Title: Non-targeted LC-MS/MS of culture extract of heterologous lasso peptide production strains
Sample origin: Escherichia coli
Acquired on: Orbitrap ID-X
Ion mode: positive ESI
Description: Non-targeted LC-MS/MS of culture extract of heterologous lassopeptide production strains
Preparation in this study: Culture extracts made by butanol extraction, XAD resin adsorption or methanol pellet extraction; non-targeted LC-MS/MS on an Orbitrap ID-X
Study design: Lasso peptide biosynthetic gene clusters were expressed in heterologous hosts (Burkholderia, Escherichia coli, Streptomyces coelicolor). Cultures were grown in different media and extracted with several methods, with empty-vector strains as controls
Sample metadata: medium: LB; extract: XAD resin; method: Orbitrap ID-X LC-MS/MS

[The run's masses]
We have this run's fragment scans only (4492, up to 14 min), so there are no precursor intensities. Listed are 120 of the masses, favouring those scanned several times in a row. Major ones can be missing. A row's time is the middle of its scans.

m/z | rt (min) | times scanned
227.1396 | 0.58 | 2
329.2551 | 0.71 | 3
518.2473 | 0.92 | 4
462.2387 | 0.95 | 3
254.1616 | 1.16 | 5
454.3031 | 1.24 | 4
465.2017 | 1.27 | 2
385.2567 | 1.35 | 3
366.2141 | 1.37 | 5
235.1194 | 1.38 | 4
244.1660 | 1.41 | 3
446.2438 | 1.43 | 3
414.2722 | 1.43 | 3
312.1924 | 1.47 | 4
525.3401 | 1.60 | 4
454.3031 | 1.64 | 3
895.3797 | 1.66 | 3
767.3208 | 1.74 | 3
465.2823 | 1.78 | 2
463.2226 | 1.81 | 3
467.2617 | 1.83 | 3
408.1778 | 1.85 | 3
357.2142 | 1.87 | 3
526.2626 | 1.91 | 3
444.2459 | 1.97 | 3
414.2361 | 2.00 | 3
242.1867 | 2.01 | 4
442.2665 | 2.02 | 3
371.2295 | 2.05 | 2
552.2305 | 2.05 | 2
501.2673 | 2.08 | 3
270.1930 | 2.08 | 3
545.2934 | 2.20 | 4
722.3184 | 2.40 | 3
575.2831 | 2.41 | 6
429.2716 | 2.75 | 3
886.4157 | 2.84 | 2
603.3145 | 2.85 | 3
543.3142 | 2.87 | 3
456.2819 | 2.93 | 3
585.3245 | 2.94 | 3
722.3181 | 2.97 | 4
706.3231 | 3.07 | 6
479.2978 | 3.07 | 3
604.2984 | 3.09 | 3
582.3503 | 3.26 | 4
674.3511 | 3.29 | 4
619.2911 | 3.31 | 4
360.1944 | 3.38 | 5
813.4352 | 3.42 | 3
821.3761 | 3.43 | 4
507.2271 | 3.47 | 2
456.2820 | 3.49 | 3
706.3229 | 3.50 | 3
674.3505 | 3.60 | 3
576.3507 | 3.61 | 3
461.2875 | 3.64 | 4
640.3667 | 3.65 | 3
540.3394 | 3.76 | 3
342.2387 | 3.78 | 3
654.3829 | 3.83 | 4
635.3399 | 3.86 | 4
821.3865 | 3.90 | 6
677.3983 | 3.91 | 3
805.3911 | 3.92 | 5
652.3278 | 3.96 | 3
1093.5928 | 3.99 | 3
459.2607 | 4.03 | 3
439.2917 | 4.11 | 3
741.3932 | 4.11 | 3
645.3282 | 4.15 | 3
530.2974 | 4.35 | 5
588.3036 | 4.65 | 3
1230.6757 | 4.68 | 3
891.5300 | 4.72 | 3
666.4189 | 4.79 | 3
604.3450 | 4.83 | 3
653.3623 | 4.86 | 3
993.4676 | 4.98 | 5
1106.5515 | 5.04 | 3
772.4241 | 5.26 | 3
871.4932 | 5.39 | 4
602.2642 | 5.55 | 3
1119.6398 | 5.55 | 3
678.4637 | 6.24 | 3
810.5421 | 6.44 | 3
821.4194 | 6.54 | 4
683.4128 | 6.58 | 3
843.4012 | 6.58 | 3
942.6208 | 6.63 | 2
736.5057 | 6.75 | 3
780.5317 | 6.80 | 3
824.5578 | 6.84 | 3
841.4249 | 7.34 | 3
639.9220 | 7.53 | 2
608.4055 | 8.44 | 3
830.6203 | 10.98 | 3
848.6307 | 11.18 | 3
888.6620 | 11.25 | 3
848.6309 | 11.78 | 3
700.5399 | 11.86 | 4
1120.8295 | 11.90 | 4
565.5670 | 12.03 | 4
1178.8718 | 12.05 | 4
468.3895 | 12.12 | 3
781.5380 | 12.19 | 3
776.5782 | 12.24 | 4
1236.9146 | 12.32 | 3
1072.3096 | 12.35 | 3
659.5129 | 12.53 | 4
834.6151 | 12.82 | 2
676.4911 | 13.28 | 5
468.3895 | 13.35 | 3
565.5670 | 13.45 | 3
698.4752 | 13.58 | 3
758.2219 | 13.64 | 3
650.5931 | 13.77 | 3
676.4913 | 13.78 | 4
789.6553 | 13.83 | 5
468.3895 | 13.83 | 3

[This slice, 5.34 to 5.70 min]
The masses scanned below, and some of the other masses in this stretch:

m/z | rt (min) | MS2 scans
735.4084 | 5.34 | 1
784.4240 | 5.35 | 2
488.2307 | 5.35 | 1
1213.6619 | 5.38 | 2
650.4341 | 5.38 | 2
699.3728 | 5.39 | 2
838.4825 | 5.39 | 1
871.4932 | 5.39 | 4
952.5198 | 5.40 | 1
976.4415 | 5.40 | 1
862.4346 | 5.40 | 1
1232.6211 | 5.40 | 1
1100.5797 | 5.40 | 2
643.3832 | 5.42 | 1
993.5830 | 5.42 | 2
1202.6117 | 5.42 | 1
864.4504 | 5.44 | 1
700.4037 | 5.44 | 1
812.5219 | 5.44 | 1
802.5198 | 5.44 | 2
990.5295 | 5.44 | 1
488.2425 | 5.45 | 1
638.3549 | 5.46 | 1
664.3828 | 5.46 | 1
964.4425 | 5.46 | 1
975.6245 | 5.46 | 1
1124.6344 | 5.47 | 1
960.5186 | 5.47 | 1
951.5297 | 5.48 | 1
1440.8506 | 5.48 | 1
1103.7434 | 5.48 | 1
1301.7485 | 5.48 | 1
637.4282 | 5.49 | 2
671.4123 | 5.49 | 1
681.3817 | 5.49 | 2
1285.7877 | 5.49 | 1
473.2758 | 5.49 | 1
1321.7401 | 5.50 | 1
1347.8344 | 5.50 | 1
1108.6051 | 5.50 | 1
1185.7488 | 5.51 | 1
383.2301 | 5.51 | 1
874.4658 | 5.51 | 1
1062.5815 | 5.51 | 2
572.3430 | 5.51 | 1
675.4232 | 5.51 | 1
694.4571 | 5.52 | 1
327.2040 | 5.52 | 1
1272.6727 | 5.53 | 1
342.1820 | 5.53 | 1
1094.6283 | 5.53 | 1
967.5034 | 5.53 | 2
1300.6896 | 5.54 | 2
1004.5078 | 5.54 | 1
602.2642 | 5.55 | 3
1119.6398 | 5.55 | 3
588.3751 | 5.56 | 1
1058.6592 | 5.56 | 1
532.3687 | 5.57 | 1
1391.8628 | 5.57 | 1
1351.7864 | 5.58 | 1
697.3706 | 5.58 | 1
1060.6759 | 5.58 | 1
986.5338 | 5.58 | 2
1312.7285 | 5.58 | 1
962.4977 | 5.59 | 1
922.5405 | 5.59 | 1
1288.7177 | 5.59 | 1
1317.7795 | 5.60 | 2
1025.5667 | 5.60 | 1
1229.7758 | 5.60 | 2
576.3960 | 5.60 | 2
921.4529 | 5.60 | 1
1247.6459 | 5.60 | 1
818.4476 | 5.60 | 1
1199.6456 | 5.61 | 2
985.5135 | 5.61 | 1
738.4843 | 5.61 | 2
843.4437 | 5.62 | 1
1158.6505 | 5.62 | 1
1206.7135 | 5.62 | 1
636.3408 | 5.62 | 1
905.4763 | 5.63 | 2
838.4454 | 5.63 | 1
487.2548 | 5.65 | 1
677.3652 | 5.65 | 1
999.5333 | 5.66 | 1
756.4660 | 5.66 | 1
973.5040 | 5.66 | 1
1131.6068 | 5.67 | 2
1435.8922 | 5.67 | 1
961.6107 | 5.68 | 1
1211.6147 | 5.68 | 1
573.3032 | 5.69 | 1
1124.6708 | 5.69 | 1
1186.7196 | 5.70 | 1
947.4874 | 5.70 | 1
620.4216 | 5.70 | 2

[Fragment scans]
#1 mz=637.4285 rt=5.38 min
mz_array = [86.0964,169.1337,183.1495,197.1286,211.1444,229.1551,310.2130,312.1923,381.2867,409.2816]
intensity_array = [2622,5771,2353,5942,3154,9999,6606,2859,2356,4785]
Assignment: Likely formula C32H56N6O7 ([M+H]+, ion C32H57N6O7+). Confidence 0.97. Likely class: Polypeptides.
Peaks:
- 86.0964 C5H12N+
- 169.1337 C9H17N2O+
- 183.1495 C10H19N2O+
- 197.1286 C10H17N2O2+
- 211.1444 C11H19N2O2+
- 229.1551 C11H21N2O3+
- 310.2130 C16H28N3O3+
- 312.1923 C15H26N3O4+
- 381.2867 C20H37N4O3+
- 409.2816 C21H37N4O4+

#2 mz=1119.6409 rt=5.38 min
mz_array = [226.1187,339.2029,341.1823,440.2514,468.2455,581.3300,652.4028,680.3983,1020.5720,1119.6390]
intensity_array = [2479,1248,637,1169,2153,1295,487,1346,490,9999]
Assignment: Not annotated.

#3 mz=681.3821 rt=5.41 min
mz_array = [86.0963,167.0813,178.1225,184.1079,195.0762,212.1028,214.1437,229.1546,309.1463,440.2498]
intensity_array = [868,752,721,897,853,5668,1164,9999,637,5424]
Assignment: Likely formula C32H52N6O10 ([M+H]+, ion C32H53N6O10+). Confidence 0.90.
Peaks:
- 86.0963 C5H12N+
- 167.0813 C8H11N2O2+
- 178.1225 C11H16NO+
- 184.1079 C8H14N3O2+
- 195.0762 C9H11N2O3+
- 212.1028 C9H14N3O3+
- 214.1437 C11H20NO3+
- 229.1546 C11H21N2O3+
- 309.1463 C16H17N6O+

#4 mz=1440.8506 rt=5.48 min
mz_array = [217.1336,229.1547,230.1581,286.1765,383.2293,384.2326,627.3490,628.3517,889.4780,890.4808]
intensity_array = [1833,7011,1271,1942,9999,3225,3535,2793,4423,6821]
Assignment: Not annotated.

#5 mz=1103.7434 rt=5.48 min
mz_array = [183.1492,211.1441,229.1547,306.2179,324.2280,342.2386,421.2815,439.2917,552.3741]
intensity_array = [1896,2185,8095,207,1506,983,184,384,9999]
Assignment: Composition C56H99N10O12+; not identified further. Confidence 0.95.
Peaks:
- 183.1492 C10H19N2O+
- 211.1441 C11H19N2O2+
- 229.1547 C11H21N2O3+
- 324.2280 C17H30N3O3+

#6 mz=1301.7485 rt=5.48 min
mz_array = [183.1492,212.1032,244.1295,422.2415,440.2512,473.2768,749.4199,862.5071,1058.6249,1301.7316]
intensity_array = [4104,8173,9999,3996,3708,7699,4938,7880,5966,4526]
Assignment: Unassigned.

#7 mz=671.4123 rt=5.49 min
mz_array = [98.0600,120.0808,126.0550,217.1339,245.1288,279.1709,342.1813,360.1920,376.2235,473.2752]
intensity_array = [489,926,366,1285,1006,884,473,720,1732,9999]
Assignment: Likely formula C35H54N6O7 ([M+H]+, ion C35H55N6O7+). Confidence 1.00. Likely class: Polypeptides.
Peaks:
- 98.0600 C5H8NO+
- 120.0808 C8H10N+
- 217.1339 C13H17N2O+
- 245.1288 C14H17N2O2+
- 279.1709 C15H23N2O3+
- 342.1813 C19H24N3O3+
- 360.1920 C19H26N3O4+
- 376.2235 C20H30N3O4+
- 473.2752 C25H37N4O5+ loss of C10H18N2O2
Structure candidates for C35H54N6O7 [M+H]+, most likely first:
- CC(C)CC(NC(=O)C(Cc1ccccc1)NC(=O)C1CCCN1C(=O)C1CCCN1C(=O)C(NC(=O)C(N)C(C)C)C(C)C)C(=O)O: 47%
- CCC(C)C(NC(=O)C(Cc1ccccc1)NC(=O)C1CCCN1C(=O)C1CCCN1C(=O)C(NC(=O)C(N)C(C)C)C(C)C)C(=O)O (in silico): 3%
- none of these: 50%

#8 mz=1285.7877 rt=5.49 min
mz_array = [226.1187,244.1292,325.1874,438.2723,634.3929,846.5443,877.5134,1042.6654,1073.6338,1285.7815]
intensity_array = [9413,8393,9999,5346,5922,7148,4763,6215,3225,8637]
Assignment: Unassigned.

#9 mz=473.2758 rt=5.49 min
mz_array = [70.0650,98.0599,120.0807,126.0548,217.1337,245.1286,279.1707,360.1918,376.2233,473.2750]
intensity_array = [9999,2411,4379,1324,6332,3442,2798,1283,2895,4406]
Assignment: Likely formula C25H36N4O5 ([M+H]+, ion C25H37N4O5+). Confidence 1.00. Likely class: Polypeptides.
Peaks:
- 70.0650 C4H8N+
- 98.0599 C5H8NO+
- 120.0807 C8H10N+
- 126.0548 C6H8NO2+
- 217.1337 C13H17N2O+
- 245.1286 C14H17N2O2+
- 279.1707 C15H23N2O3+ loss of C10H14N2O2
- 360.1918 C19H26N3O4+ loss of C6H11NO
- 376.2233 C20H30N3O4+ loss of C5H7NO
- 473.2750 C25H37N4O5+ precursor
Structure candidates for C25H36N4O5 [M+H]+, most likely first:
- CC(C)CC(NC(=O)C(Cc1ccccc1)NC(=O)C1CCCN1C(=O)C1CCCN1)C(=O)O (in silico): 16%
- CCC(C)C(NC(=O)C(Cc1ccccc1)NC(=O)C1CCCN1C(=O)C1CCCN1)C(=O)O (in silico): 7%
- none of these: 77%

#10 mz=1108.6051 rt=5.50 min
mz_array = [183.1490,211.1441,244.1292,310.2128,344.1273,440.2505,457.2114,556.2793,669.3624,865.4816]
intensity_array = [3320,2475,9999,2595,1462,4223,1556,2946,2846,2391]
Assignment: Not annotated.

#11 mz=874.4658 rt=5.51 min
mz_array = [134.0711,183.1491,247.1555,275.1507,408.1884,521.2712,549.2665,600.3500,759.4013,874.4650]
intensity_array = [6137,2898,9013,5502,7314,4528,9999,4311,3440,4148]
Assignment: Small ions: 134.0711 C7H8N3+.

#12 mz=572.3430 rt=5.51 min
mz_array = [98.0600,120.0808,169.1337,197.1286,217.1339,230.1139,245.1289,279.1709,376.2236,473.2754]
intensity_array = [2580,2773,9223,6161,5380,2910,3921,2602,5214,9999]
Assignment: Tentatively CC(C)CC(NC(=O)C(Cc1ccccc1)NC(=O)C1CCCN1C(=O)C1CCCN1C(=O)C(N)C(C)C)C(=O)O or a related isomer (C30H45N5O6, [M+H]+). Confidence 0.56. Likely class: Polypeptides.
Peaks:
- 98.0600 C5H8NO+
- 120.0808 C8H10N+
- 169.1337 C9H17N2O+
- 197.1286 C10H17N2O2+
- 217.1339 C13H17N2O+
- 230.1139 C9H16N3O4+
- 245.1289 C14H17N2O2+
- 279.1709 C15H23N2O3+
- 376.2236 C20H30N3O4+ loss of C10H16N2O2
- 473.2754 C25H37N4O5+ loss of C5H9NO

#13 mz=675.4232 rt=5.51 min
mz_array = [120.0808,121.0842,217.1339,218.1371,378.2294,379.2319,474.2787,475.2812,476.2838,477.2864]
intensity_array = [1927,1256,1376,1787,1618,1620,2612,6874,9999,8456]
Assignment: Small ions: 120.0808 C8H10N+.

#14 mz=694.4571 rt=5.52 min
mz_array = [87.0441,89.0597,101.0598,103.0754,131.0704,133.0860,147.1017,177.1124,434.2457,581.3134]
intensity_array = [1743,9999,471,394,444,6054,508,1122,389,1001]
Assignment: Likely formula C31H64O15 ([M+NH4]+, ion C31H68NO15+). Confidence 0.85. Likely class: Organooxygen compounds.
Peaks:
- 87.0441 C4H7O2+
- 89.0597 C4H9O2+
- 101.0598 C5H9O2+
- 131.0704 C6H11O3+
- 133.0860 C6H13O3+
- 147.1017 C7H15O3+
- 177.1124 C8H17O4+

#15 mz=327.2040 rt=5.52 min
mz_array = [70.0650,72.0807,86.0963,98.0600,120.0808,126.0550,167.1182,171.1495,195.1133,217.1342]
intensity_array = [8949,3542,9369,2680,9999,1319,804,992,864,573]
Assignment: Candidate ion formulas, none certain: C15H27N4O4+ 0.10. Small ions: 171.1495 C9H19N2O+, 167.1182 C9H15N2O+, 126.0550 C6H8NO2+, 120.0808 C8H10N+, 98.0600 C5H8NO+, 86.0963 C5H12N+, 72.0807 C4H10N+, 70.0650 C4H8N+.

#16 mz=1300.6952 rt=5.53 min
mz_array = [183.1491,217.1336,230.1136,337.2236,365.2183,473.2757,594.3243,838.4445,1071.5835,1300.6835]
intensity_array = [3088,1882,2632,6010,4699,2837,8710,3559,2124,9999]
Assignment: Best ion formula, uncertain: C64H94N13O16+. Confidence 0.52.
Peaks:
- 183.1491 C10H19N2O+
- 217.1336 C13H17N2O+
- 230.1136 C9H16N3O4+
- 337.2236 C17H29N4O3+
- 1300.6835 C64H94N13O16+ precursor

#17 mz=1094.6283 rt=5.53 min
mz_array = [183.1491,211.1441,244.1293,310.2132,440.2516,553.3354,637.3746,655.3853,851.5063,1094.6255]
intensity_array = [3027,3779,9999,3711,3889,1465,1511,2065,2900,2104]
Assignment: Unassigned.

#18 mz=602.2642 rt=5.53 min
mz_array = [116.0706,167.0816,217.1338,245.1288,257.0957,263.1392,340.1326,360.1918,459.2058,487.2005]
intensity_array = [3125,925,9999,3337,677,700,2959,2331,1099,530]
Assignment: Likely formula C29H39N5O7S ([M+H]+, ion C29H40N5O7S+). Confidence 1.00.
Peaks:
- 116.0706 C5H10NO2+
- 167.0816 C8H11N2O2+
- 217.1338 C13H17N2O+
- 245.1288 C14H17N2O2+
- 263.1392 C14H19N2O3+
- 340.1326 C15H22N3O4S+
- 459.2058 C23H31N4O4S+ loss of C6H9NO3
- 487.2005 C24H31N4O5S+ loss of C5H9NO2
Structure candidates for C29H39N5O7S [M+H]+, most likely first:
- CSCCC(NC(=O)C1CCC(=O)N1)C(=O)N1CCCC1C(=O)NC(Cc1ccccc1)C(=O)N1CCCC1C(=O)O (in silico): 22%
- none of these: 78%

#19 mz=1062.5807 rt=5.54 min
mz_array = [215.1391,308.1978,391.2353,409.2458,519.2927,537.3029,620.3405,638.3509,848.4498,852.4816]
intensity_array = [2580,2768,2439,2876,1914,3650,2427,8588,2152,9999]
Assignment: Unassigned.

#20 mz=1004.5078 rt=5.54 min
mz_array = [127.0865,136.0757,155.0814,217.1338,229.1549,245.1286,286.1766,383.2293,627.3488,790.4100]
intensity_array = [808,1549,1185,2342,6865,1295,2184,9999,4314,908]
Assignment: Small ions: 155.0814 C7H11N2O2+, 136.0757 C8H10NO+, 127.0865 C6H11N2O+.

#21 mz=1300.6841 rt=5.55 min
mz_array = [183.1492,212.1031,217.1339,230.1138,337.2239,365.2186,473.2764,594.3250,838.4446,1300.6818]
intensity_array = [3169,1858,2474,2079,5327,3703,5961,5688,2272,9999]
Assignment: Unassigned.

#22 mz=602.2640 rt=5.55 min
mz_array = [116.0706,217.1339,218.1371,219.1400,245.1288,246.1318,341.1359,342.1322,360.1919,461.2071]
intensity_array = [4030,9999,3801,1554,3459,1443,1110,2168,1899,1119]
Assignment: Likely formula C29H39N5O7S ([M+H]+, ion C29H40N5O7S+). A better scan would help confirm this. Confidence 0.93.
Peaks:
- 116.0706 C5H10NO2+
- 217.1339 C13H17N2O+
- 245.1288 C14H17N2O2+
Structure candidates for C29H39N5O7S [M+H]+, most likely first:
- CSCCC(NC(=O)C1CCC(=O)N1)C(=O)N1CCCC1C(=O)NC(Cc1ccccc1)C(=O)N1CCCC1C(=O)O (in silico): 20%
- none of these: 80%

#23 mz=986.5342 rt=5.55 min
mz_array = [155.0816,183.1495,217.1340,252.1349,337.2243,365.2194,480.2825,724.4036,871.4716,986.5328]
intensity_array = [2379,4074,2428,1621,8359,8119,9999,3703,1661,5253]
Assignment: Tentatively CCC(C)C(NC(=O)C1CCCN1C(=O)CNC(=O)C1CCCN1C(=O)C(Cc1ccccc1)NC(=O)C1CCCN1C(=O)C(Cc1ccc(O)cc1)NC(=O)C(N)C(C)C)C(=O)N1CCCC1C(=O)O or a related isomer (C51H71N9O11, [M+H]+). Confidence 0.51. Likely class: Carboxylic acids and derivatives.
Peaks:
- 155.0816 C7H11N2O2+
- 183.1495 C10H19N2O+
- 217.1340 C13H17N2O+
- 252.1349 C12H18N3O3+
- 337.2243 C17H29N4O3+
- 986.5328 C51H72N9O11+ precursor

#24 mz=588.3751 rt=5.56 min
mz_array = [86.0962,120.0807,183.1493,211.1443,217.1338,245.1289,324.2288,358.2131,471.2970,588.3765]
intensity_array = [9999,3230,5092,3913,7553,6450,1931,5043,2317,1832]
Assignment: Tentatively CCC(C)C(NC(=O)C1CCCN1C(=O)C(N)Cc1ccccc1)C(=O)NC(CC(C)C)C(=O)NC(C(=O)O)C(C)C or a related isomer (C31H49N5O6, [M+H]+). Confidence 0.52. Likely class: Polypeptides.
Peaks:
- 86.0962 C5H12N+
- 120.0807 C8H10N+
- 183.1493 C10H19N2O+
- 211.1443 C11H19N2O2+
- 217.1338 C13H17N2O+
- 245.1289 C14H17N2O2+
- 324.2288 C17H30N3O3+
- 358.2131 C20H28N3O3+
- 471.2970 C26H39N4O4+ loss of C5H11NO2
- 588.3765 C31H50N5O6+ precursor

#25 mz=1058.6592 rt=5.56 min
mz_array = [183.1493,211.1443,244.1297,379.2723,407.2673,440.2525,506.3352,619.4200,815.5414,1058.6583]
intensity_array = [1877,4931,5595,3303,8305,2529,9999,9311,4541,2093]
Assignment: Unknown.

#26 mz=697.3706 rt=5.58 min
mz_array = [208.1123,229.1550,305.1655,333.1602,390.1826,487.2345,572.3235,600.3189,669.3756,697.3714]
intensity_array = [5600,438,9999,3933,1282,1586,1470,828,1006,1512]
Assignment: Candidate ion formulas, none certain: C38H53N2O10+ 0.10. Neutral losses: CO to 669.3756.

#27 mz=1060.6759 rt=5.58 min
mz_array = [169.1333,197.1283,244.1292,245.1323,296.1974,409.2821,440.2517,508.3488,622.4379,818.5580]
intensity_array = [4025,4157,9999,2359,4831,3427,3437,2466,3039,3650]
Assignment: Small ions: 169.1333 C9H17N2O+.

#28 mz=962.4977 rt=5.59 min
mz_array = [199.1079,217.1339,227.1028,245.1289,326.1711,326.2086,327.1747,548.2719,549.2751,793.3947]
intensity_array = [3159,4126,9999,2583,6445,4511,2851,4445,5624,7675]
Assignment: Likely formula C48H67N9O12 ([M+H]+, ion C48H68N9O12+). Confidence 0.80.
Peaks:
- 199.1079 C9H15N2O3+
- 217.1339 C13H17N2O+
- 227.1028 C10H15N2O4+
- 245.1289 C14H17N2O2+
Structure candidates for C48H67N9O12 [M+H]+, most likely first:
- CC(NC(=O)C(N)C(C)C)C(=O)N1CCCC1C(=O)NC(Cc1ccccc1)C(=O)N1CCCC1C(=O)NC(CCC(=O)O)C(=O)NC(C(=O)NC(Cc1ccccc1)C(=O)NCC(=O)O)C(C)C (in silico): 14%
- none of these: 86%

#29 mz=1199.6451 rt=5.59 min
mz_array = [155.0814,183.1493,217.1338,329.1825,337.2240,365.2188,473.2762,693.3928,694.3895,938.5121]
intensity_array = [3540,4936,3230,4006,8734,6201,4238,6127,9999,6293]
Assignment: Small ions: 155.0814 C7H11N2O2+.

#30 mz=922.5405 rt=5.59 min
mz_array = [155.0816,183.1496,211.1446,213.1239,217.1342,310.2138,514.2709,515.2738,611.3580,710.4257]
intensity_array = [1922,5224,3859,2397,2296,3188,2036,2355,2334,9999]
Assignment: Best ion formula, uncertain: C47H72N9O10+. Confidence 0.53.
Peaks:
- 155.0816 C7H11N2O2+
- 183.1496 C10H19N2O+
- 211.1446 C11H19N2O2+
- 213.1239 C10H17N2O3+
- 217.1342 C13H17N2O+
- 514.2709 C31H36N3O4+

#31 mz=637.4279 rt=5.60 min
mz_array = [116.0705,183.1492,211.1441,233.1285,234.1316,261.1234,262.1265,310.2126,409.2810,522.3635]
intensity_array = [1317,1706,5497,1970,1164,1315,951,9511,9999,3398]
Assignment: Small ions: 116.0705 C5H10NO2+.

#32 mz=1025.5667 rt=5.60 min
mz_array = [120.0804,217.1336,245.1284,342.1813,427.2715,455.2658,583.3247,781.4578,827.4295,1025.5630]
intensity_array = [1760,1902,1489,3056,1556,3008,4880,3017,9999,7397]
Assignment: Best ion formula, uncertain: C50H77N10O13+. Confidence 0.55.
Peaks:
- 120.0804 C8H10N+
- 217.1336 C13H17N2O+
- 245.1284 C14H17N2O2+
- 342.1813 C19H24N3O3+
- 427.2715 C24H35N4O3+
- 1025.5630 C50H77N10O13+ precursor

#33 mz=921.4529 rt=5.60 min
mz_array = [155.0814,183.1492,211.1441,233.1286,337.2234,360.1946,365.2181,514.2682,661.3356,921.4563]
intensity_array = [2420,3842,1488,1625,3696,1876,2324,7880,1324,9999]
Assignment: Small ions: 155.0814 C7H11N2O2+.

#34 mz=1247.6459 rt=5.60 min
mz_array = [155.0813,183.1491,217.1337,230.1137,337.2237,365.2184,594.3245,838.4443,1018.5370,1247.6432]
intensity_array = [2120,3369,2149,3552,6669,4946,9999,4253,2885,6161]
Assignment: Small ions: 155.0813 C7H11N2O2+.

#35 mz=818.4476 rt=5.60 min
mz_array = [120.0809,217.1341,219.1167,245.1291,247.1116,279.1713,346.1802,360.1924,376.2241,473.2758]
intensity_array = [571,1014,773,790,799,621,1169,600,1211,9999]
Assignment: Likely formula C40H63N7O9S ([M+H]+, ion C40H64N7O9S+). Confidence 0.84.
Peaks:
- 120.0809 C8H10N+
- 217.1341 C13H17N2O+
- 245.1291 C14H17N2O2+
- 279.1713 C15H23N2O3+

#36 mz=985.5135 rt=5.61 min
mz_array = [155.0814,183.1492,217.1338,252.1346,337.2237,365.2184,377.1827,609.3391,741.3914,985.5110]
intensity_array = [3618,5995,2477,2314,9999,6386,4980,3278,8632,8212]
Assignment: Small ions: 155.0814 C7H11N2O2+.

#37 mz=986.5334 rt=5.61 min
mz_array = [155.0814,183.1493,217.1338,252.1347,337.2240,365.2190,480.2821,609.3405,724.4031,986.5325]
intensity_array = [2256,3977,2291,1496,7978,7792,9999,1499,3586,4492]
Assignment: Tentatively CCC(C)C(NC(=O)C1CCCN1C(=O)CNC(=O)C1CCCN1C(=O)C(Cc1ccccc1)NC(=O)C1CCCN1C(=O)C(Cc1ccc(O)cc1)NC(=O)C(N)C(C)C)C(=O)N1CCCC1C(=O)O or a related isomer (C51H71N9O11, [M+H]+). Confidence 0.51. Likely class: Carboxylic acids and derivatives.
Peaks:
- 155.0814 C7H11N2O2+
- 183.1493 C10H19N2O+
- 217.1338 C13H17N2O+
- 252.1347 C12H18N3O3+
- 337.2240 C17H29N4O3+
- 986.5325 C51H72N9O11+ precursor

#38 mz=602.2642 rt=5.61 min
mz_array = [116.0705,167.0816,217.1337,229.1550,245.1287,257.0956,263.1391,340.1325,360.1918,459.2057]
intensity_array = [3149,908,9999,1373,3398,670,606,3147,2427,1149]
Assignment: Likely formula C29H39N5O7S ([M+H]+, ion C29H40N5O7S+). Confidence 1.00.
Peaks:
- 116.0705 C5H10NO2+
- 167.0816 C8H11N2O2+
- 217.1337 C13H17N2O+
- 229.1550 C11H21N2O3+
- 245.1287 C14H17N2O2+
- 263.1391 C14H19N2O3+
- 340.1325 C15H22N3O4S+
- 459.2057 C23H31N4O4S+ loss of C6H9NO3
Structure candidates for C29H39N5O7S [M+H]+, most likely first:
- CSCCC(NC(=O)C1CCC(=O)N1)C(=O)N1CCCC1C(=O)NC(Cc1ccccc1)C(=O)N1CCCC1C(=O)O (in silico): 22%
- none of these: 78%

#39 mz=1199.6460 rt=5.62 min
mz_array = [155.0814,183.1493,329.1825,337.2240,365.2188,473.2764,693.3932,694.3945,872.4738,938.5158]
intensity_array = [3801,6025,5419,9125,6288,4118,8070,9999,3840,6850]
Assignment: Small ions: 155.0814 C7H11N2O2+.

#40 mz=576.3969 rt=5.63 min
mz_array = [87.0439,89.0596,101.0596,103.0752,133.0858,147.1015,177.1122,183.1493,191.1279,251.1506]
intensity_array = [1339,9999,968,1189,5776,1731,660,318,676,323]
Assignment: Likely formula C26H54O12 ([M+NH4]+, ion C26H58NO12+). Confidence 0.95. Likely class: Organooxygen compounds.
Peaks:
- 87.0439 C4H7O2+
- 89.0596 C4H9O2+
- 101.0596 C5H9O2+
- 103.0752 C5H11O2+
- 133.0858 C6H13O3+
- 147.1015 C7H15O3+
- 177.1122 C8H17O4+
- 191.1279 C9H19O4+
Structure candidates for C26H54O12 [M+NH4]+, most likely first:
- COCCOCCOCCOCCOCCOCCOCCOCCOCCOCCOCCOC(C)C: 21%
- CCCOCCOCCOCCOCCOCCOCCOCCOCCOCCOCCOCCOC: 9%
- CCCOCCOCCOCCOCC(COCCOCCOCCOC)OCCOCCOCCOC: 4%
- none of these: 66%

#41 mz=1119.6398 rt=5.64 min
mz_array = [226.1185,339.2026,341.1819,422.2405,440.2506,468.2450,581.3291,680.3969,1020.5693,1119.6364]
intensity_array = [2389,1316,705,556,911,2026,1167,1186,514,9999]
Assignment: Not annotated.

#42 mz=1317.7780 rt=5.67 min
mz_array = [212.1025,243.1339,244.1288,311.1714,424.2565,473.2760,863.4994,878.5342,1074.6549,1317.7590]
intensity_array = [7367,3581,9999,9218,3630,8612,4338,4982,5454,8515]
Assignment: Unknown.

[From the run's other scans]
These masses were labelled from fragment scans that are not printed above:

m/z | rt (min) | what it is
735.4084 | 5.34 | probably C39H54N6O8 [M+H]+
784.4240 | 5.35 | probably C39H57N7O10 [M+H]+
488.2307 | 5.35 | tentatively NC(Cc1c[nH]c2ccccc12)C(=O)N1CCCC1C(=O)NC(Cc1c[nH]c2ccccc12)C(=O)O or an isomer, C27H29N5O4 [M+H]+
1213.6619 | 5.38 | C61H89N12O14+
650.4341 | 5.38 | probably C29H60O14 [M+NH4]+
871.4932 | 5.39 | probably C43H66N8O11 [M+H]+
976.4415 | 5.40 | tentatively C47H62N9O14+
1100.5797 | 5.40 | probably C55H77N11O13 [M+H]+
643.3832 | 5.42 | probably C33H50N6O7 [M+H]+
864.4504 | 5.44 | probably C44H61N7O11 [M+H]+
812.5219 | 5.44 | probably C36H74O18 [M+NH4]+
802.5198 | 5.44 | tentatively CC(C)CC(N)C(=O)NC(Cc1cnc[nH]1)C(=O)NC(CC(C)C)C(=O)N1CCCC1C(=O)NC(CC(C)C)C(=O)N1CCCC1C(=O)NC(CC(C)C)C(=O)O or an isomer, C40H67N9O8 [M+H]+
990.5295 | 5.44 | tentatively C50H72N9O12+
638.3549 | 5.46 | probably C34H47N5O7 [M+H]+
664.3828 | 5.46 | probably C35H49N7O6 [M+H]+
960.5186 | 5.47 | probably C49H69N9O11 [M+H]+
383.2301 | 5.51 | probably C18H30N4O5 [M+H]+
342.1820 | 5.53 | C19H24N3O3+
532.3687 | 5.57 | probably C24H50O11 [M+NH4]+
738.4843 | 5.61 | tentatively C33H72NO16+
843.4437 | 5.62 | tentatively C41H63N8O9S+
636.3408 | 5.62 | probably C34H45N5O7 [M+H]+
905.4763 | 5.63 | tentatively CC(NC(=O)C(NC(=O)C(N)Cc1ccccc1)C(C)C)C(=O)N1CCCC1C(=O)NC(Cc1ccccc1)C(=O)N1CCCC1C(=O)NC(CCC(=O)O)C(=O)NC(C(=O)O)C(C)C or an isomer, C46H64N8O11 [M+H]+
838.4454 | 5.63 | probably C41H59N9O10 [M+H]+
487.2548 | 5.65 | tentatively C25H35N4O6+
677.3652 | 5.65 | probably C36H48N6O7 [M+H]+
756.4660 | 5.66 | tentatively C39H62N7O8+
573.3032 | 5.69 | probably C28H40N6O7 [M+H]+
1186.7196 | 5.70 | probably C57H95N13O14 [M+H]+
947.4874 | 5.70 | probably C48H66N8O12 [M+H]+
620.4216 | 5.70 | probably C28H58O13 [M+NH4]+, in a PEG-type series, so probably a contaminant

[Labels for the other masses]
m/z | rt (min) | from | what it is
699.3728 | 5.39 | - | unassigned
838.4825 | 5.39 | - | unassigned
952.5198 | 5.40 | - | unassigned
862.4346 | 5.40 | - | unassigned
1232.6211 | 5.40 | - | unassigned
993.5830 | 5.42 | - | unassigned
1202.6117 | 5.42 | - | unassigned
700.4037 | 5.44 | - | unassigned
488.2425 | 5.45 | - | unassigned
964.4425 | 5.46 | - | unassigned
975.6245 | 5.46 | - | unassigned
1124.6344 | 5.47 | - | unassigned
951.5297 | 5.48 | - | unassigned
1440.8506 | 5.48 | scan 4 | unassigned
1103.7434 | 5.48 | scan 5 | C56H99N10O12+
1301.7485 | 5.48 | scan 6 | unassigned
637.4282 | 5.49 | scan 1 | probably C32H56N6O7 [M+H]+
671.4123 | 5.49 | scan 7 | probably C35H54N6O7 [M+H]+
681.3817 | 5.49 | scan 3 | probably C32H52N6O10 [M+H]+
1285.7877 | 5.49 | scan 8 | unassigned
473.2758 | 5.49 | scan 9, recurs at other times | probably C25H36N4O5 [M+H]+ (perhaps background, or a peak's tail)
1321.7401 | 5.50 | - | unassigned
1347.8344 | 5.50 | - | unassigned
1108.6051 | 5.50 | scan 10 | unassigned
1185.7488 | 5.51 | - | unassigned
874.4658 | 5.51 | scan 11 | unassigned
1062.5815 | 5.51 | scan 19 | unassigned
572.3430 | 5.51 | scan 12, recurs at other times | tentatively CC(C)CC(NC(=O)C(Cc1ccccc1)NC(=O)C1CCCN1C(=O)C1CCCN1C(=O)C(N)C(C)C)C(=O)O or an isomer, C30H45N5O6 [M+H]+ (perhaps background, or a peak's tail)
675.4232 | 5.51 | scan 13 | unassigned
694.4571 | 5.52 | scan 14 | probably C31H64O15 [M+NH4]+
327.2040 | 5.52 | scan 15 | unassigned
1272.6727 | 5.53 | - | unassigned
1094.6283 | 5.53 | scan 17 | unassigned
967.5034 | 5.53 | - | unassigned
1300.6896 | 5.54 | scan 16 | tentatively C64H94N13O16+
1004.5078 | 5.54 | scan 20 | unassigned
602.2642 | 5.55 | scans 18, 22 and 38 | probably C29H39N5O7S [M+H]+
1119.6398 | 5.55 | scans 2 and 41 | unassigned
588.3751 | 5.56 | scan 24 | tentatively CCC(C)C(NC(=O)C1CCCN1C(=O)C(N)Cc1ccccc1)C(=O)NC(CC(C)C)C(=O)NC(C(=O)O)C(C)C or an isomer, C31H49N5O6 [M+H]+
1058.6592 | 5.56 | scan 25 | unassigned
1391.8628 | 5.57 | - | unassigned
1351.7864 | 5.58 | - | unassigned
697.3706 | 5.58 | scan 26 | unassigned
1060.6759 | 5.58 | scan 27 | unassigned
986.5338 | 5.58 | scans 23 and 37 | tentatively CCC(C)C(NC(=O)C1CCCN1C(=O)CNC(=O)C1CCCN1C(=O)C(Cc1ccccc1)NC(=O)C1CCCN1C(=O)C(Cc1ccc(O)cc1)NC(=O)C(N)C(C)C)C(=O)N1CCCC1C(=O)O or an isomer, C51H71N9O11 [M+H]+
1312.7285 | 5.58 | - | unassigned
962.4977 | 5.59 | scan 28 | probably C48H67N9O12 [M+H]+
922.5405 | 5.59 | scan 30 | tentatively C47H72N9O10+
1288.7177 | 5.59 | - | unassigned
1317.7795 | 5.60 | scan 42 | unassigned
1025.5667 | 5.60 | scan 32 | tentatively C50H77N10O13+
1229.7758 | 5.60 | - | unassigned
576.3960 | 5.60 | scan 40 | probably C26H54O12 [M+NH4]+, in a PEG-type series, so probably a contaminant
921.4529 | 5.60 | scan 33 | unassigned
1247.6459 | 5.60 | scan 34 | unassigned
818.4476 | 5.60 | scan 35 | probably C40H63N7O9S [M+H]+
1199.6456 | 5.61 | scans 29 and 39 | unassigned
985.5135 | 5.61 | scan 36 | unassigned
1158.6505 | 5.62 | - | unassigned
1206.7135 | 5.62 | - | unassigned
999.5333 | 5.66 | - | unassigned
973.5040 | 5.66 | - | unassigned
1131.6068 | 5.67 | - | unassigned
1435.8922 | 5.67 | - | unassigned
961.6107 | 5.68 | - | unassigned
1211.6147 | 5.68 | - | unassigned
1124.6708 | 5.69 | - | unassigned